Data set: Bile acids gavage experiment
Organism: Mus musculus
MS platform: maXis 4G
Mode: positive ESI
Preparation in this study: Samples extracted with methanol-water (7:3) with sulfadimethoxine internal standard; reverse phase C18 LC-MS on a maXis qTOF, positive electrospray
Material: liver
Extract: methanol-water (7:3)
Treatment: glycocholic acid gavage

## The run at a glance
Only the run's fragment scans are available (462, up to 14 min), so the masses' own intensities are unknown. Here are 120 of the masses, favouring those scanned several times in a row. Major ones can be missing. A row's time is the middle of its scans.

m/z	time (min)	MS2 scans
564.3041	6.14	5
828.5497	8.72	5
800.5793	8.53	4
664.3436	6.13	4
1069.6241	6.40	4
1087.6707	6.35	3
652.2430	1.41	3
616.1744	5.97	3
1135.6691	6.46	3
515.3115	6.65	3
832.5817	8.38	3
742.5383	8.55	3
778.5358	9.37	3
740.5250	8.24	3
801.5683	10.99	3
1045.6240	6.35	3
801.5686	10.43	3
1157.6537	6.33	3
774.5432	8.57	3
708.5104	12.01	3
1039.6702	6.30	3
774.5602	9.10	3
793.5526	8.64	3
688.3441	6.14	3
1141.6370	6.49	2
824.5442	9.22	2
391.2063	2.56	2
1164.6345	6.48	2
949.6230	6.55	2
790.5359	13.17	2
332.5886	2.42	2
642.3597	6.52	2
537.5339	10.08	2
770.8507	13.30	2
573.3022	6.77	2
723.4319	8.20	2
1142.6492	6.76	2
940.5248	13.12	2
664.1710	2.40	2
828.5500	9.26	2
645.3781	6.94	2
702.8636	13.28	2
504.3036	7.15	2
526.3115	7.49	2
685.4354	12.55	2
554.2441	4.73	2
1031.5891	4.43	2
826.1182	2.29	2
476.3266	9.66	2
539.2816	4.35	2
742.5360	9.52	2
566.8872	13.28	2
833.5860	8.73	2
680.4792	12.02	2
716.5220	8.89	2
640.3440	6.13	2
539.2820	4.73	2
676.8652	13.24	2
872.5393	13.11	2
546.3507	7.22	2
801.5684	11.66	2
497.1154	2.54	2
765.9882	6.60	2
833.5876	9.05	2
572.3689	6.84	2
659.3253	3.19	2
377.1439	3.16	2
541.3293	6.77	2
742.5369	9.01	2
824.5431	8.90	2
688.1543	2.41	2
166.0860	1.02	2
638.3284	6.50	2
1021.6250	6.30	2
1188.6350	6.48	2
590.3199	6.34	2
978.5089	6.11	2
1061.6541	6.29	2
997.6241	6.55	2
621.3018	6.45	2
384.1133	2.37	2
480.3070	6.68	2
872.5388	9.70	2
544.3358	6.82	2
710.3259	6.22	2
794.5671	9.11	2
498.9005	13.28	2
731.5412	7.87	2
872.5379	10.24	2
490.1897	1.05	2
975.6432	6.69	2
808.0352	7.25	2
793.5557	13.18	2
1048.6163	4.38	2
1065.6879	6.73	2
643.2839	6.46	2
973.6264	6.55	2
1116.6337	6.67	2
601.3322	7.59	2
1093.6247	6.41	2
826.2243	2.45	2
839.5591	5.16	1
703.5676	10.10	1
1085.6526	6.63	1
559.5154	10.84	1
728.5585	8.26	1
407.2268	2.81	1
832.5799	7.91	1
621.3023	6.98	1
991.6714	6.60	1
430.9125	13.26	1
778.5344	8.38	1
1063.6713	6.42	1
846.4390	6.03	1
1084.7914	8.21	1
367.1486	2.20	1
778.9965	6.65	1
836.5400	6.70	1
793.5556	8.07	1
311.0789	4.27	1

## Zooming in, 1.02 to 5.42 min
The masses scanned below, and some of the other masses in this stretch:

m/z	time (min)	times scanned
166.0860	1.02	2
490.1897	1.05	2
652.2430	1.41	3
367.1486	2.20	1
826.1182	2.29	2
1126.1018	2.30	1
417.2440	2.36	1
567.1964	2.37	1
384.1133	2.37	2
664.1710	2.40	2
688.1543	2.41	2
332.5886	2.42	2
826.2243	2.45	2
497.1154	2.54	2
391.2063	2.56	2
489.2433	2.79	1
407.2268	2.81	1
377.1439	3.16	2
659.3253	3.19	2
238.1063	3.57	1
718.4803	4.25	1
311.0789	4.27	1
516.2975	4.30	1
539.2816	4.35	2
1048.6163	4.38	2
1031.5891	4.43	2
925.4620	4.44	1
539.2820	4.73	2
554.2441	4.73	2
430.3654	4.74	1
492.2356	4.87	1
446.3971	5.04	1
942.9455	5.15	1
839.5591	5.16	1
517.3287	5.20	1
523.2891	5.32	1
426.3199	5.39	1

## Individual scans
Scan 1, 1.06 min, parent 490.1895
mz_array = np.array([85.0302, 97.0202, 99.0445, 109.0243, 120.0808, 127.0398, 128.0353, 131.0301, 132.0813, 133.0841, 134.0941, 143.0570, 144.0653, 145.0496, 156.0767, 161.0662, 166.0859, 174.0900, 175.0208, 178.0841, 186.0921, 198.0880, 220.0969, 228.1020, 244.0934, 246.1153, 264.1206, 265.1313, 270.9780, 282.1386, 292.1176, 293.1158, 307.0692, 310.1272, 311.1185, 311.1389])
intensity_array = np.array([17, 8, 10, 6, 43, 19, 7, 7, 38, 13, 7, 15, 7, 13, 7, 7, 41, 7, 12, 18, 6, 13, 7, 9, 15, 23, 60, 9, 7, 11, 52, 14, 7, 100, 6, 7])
Ion C21H32NO12+, likely [M+H]+ of C21H31NO12; structure open.
Ranked candidates for C21H31NO12 [M+H]+:
  O=C(O)C(Cc1ccccc1)NCC1(O)OCC(O)C(OC2OC(CO)C(O)C(O)C2O)C1O (0.24)
  O=C(O)C(Cc1ccccc1)NCC1(O)OC(CO)C(OC2OC(CO)C(O)C(O)C2O)C1O (in silico) (0.06)
  none of these (0.70)
Fragment ions:
  292.1176: C15H18NO5+
  244.0934: C11H16O6+•
  228.1020: C14H14NO2+
  220.0969: C12H14NO3+
  198.0880: C10H14O4+•
  186.0921: C12H12NO+
  166.0859: C9H12NO2+
  145.0496: C6H9O4+
  144.0653: C6H10NO3+
  132.0813: C9H10N+
  127.0398: C6H7O3+
  120.0808: C8H10N+
  99.0445: C5H7O2+

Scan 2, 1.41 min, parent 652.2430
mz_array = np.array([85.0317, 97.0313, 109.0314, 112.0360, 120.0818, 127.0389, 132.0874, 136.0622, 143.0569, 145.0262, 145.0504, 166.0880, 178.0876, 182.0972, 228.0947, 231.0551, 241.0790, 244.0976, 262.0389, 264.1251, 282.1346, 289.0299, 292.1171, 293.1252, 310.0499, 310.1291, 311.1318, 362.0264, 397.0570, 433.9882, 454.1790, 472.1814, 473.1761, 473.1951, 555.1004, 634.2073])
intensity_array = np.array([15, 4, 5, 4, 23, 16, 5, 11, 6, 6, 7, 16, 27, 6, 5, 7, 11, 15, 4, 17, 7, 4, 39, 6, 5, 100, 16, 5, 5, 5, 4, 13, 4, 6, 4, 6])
Ion C27H42NO17+, likely [M+H]+ of C27H41NO17; structure open.
Fragment ions:
  472.1814: C21H30NO11+
  310.1291: C15H20NO6+
  292.1171: C15H18NO5+
  282.1346: C14H20NO5+
  244.0976: C14H14NO3+
  182.0972: C13H12N+
  145.0504: C6H9O4+
  127.0389: C6H7O3+

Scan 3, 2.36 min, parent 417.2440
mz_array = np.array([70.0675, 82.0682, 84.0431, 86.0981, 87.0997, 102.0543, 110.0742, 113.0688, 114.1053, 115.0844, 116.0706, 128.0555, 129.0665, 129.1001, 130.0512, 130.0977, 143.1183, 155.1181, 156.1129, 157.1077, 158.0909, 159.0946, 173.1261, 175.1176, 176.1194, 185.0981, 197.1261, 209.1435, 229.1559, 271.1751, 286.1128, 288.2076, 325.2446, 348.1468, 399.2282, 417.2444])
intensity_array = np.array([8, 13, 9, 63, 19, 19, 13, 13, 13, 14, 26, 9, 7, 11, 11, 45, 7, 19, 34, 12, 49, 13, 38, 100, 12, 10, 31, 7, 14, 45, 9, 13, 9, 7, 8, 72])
Ion formula C17H33N6O6+; adduct and structure open. A better scan would help confirm this.

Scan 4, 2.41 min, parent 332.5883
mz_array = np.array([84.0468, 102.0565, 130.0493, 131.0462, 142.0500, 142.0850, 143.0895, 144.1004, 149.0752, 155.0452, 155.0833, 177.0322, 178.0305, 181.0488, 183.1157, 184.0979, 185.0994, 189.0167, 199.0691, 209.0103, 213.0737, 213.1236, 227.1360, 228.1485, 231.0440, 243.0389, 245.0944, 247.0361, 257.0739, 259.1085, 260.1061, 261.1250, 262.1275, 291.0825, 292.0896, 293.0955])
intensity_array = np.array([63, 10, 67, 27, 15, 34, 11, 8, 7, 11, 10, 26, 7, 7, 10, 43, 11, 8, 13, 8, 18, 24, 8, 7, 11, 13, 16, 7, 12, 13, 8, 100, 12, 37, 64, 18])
No confident formula. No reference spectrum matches.

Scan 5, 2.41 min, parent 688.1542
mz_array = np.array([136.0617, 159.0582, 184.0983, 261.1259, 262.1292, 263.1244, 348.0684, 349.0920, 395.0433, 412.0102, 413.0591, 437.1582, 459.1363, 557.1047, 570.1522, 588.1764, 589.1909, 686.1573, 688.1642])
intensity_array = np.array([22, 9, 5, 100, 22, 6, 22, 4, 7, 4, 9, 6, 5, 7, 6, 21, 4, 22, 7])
[M+H]+ of C21H35N7O13P2S; best candidate, uncertain: 3'-Dephosphocoenzyme A, CC(C)(COP(=O)(O)OP(=O)(O)OCC1OC(n2cnc3c(N)ncnc32)C(O)C1O)C(O)C(=O)NCCC(=O)NCCS. A better scan would help confirm this.
Ranked candidates for C21H35N7O13P2S [M+H]+:
  3'-Dephosphocoenzyme A, CC(C)(COP(=O)(O)OP(=O)(O)OCC1OC(n2cnc3c(N)ncnc32)C(O)C1O)C(O)C(=O)NCCC(=O)NCCS (0.61)
  none of these (0.39)
Fragment ions:
  588.1764: C18H36N7O9P2S+ loss of C3O4
  159.0582: C6H11N2OS+
  136.0617: C5H6N5+

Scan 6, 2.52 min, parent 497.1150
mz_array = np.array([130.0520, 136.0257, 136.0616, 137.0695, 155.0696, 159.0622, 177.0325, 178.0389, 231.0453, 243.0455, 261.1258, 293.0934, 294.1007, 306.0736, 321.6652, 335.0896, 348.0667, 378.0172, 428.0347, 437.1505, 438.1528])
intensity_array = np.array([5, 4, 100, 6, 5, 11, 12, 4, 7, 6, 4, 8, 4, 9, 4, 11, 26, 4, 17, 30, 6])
Ion formula probably C18H22N6O9P+. A better scan would help confirm this.
Ranked candidates for C18H21N6O9P [M+H]+:
  2-Amino-3-hydroxy-4-methylbenzoyl-AMP, Cc1ccc(C(=O)OP(=O)(O)OCC2OC(n3cnc4c(N)ncnc43)C(O)C2O)c(N)c1O (0.28)
  Cc1ncc(COP(=O)(O)OC2C(CO)OC(n3cnc4c(N)ncnc43)C2O)c(C=O)c1O (0.05)
  none of these (0.67)
Fragment ions:
  306.0736: C11H17NO7P+
  294.1007: C13H17N3O3P+
  136.0616: C5H6N5+

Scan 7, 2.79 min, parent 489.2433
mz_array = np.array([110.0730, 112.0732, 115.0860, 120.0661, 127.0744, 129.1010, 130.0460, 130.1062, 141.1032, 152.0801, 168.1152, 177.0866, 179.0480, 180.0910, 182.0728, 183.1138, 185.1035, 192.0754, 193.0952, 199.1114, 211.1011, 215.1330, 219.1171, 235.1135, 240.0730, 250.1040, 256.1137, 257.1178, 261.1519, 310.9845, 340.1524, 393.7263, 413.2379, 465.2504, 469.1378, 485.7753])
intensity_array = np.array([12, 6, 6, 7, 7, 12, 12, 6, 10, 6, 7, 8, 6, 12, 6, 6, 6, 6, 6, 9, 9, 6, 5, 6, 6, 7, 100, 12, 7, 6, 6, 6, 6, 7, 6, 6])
Small ions: 120.0661 C4H10NO3+. No confident formula. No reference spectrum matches.

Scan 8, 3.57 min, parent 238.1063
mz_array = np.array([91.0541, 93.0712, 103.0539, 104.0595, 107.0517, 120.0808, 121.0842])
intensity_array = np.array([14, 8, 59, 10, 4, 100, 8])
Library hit: N-lactoyl-phenylalanine; C12H15NO4; [M+H]+; C(=O)(O)C(Cc1ccccc1)NC(=O)C(C)O.
Fragment ions:
  120.0808: C8H10N+ phenylalanine immonium
  103.0539: C8H7+
  91.0541: C7H7+ benzyl/tropylium

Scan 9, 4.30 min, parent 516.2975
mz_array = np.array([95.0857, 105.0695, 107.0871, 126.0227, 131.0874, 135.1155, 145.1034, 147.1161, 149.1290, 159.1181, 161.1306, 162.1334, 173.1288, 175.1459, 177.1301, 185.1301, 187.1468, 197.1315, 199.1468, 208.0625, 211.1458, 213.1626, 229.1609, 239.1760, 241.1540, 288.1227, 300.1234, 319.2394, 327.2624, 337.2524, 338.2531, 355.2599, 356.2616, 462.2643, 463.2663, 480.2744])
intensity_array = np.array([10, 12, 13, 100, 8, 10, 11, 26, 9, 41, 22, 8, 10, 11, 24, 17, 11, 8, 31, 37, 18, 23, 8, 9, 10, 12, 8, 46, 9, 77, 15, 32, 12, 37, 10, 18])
[M+H]+, C26H45NO7S, CC(CCC(=O)NCCS(=O)(=O)O)C1CCC2C3C(O)C(O)C4CC(O)CCC4(C)C3CCC12C, taurohyocholic acid [level 2]. Class: Lipids and lipid-like molecules > Steroids and steroid derivatives.
Fragment ions:
  337.2524: C24H33O+
  177.1301: C9H21OS+
  147.1161: C11H15+
  126.0227: C2H8NO3S+

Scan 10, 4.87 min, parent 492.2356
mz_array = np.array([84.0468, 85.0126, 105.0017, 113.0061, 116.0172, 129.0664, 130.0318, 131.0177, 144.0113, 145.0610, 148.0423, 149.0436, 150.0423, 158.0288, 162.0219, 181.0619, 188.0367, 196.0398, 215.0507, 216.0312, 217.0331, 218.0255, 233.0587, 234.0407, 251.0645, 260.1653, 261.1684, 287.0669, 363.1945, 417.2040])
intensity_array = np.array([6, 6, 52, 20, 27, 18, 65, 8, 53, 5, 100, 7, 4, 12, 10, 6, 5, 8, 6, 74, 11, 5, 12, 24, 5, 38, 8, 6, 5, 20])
Ion C21H38N3O8S+, likely [M+H]+ of C21H37N3O8S; structure open.
Ranked candidates for C21H37N3O8S [M+H]+:
  CCCCCCCCOC(=O)CCSCC(NC(=O)CCC(N)C(=O)O)C(=O)NCC(=O)O (in silico) (0.11)
  CCCCC(CC)COC(=O)CCSCC(NC(=O)CCC(N)C(=O)O)C(=O)NCC(=O)O (in silico) (0.06)
  none of these (0.83)
Fragment ions:
  417.2040: C19H33N2O6S+ loss of C2H5NO2
  363.1945: C16H31N2O5S+
  260.1653: C16H22NO2+
  251.0645: C15H11N2S+
  234.0407: C11H8NO5+
  233.0587: C8H13N2O4S+
  215.0507: C4H11N2O8+
  162.0219: C5H8NO3S+
  158.0288: C2H8NO7+
  148.0423: C5H10NO2S+
  145.0610: C5H9N2O3+
  144.0113: C5H6NO2S+
  130.0318: C5H8NOS+
  129.0664: C5H9N2O2+
  116.0172: C4H6NOS+
  113.0061: C5H5OS+

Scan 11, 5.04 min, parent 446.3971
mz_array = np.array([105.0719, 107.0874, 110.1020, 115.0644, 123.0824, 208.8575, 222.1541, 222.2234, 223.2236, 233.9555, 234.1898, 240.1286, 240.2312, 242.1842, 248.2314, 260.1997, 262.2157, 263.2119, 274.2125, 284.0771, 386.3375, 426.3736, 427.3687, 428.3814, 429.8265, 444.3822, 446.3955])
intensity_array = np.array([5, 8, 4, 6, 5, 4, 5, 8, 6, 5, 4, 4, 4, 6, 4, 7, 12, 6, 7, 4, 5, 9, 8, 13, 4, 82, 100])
Ranked ion formulas (unconfirmed): C29H52NO2+, score 0.18. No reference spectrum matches.

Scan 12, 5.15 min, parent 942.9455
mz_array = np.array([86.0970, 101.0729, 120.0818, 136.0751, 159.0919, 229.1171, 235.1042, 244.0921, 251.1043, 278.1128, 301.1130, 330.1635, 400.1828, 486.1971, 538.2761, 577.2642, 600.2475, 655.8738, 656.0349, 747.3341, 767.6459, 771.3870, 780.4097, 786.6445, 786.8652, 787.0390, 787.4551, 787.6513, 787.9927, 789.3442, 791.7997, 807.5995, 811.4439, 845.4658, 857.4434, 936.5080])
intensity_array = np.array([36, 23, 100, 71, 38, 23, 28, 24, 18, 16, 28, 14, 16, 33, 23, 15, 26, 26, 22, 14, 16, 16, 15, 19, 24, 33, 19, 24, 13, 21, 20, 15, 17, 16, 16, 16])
Small ions: 159.0919 C10H11N2+, 86.0970 C5H12N+. Commonly read as 159.0919 (tryptophan immonium), 86.0970 (leucine or isoleucine immonium), though other structures fit. No confident formula. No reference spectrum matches.

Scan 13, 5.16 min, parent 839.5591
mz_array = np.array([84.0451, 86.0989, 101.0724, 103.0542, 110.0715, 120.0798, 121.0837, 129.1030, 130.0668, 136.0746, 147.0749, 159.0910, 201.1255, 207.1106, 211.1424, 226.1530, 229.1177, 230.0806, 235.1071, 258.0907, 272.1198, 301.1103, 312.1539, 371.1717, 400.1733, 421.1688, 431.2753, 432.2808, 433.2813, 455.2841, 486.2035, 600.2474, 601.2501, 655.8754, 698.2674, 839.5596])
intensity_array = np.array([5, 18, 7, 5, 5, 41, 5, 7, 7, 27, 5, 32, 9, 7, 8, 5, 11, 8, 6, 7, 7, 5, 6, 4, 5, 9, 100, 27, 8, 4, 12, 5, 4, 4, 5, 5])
Small ions: 110.0715 C5H8N3+, 103.0542 C8H7+. No confident formula. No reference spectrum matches.

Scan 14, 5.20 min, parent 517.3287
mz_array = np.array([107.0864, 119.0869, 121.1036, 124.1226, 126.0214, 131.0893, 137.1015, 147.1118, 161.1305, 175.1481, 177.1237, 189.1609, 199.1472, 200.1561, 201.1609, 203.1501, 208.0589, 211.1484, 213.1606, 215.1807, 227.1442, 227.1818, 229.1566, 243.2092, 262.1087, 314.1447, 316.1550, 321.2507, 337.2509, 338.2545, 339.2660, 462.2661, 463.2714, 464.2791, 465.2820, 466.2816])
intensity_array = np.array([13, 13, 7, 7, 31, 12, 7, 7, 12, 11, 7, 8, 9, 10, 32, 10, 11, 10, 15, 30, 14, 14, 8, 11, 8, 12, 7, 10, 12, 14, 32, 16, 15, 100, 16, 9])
Ion formula C26H49N2O6S+; adduct and structure open.

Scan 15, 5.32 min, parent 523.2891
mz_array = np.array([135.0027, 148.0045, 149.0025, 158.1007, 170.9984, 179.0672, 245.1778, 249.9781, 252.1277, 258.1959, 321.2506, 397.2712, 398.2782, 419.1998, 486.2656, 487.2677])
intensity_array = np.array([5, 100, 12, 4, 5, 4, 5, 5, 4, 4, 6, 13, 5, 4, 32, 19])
Ion formula probably C26H45NNaO6S+. What was isolated is the M+1 isotope of that ion.

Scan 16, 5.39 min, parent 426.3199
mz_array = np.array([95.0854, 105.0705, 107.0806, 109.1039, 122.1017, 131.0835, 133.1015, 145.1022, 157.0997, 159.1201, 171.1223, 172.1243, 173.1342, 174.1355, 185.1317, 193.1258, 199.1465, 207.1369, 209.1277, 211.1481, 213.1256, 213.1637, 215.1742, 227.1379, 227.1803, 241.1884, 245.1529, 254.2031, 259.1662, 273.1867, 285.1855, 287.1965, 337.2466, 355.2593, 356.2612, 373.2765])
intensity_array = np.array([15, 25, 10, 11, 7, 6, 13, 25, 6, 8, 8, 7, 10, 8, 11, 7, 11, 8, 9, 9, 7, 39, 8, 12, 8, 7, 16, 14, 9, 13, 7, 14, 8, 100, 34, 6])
Ion formula C24H44NO5+; adduct and structure open. A better scan would help confirm this. Much of the strong signal is not assigned to this ion.

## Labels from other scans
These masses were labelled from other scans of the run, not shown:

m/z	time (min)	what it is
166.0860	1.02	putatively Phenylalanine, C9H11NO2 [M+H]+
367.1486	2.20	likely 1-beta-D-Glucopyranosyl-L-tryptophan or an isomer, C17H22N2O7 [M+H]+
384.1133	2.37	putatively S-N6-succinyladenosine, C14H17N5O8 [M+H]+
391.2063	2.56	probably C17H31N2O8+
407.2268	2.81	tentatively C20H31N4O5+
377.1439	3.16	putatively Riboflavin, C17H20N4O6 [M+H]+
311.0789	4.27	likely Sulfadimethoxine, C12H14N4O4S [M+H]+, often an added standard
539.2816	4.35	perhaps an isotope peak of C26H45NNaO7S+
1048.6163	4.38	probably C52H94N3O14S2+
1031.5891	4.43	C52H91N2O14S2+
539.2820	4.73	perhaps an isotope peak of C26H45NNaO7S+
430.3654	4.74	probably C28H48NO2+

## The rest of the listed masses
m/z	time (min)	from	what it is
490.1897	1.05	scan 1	probably C21H31NO12 [M+H]+
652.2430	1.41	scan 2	probably C27H41NO17 [M+H]+
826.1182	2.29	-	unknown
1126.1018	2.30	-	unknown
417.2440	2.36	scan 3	probably C17H33N6O6+
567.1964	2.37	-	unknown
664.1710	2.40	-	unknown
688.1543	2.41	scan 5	tentatively 3'-Dephosphocoenzyme A, C21H35N7O13P2S [M+H]+
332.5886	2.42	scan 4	unknown
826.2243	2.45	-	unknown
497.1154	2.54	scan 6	tentatively C18H22N6O9P+
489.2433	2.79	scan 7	unknown
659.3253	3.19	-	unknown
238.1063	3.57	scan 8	putatively N-lactoyl-phenylalanine, C12H15NO4 [M+H]+
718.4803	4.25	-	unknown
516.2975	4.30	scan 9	putatively taurohyocholic acid, C26H45NO7S [M+H]+
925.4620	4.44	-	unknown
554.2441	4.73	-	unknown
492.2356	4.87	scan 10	probably C21H37N3O8S [M+H]+
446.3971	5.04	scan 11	unknown
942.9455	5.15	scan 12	unknown
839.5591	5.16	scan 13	unknown
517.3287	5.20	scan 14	probably C26H49N2O6S+
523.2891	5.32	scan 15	perhaps an isotope peak of C26H45NNaO6S+
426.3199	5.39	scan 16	probably C24H44NO5+ (the spectrum may be mixed)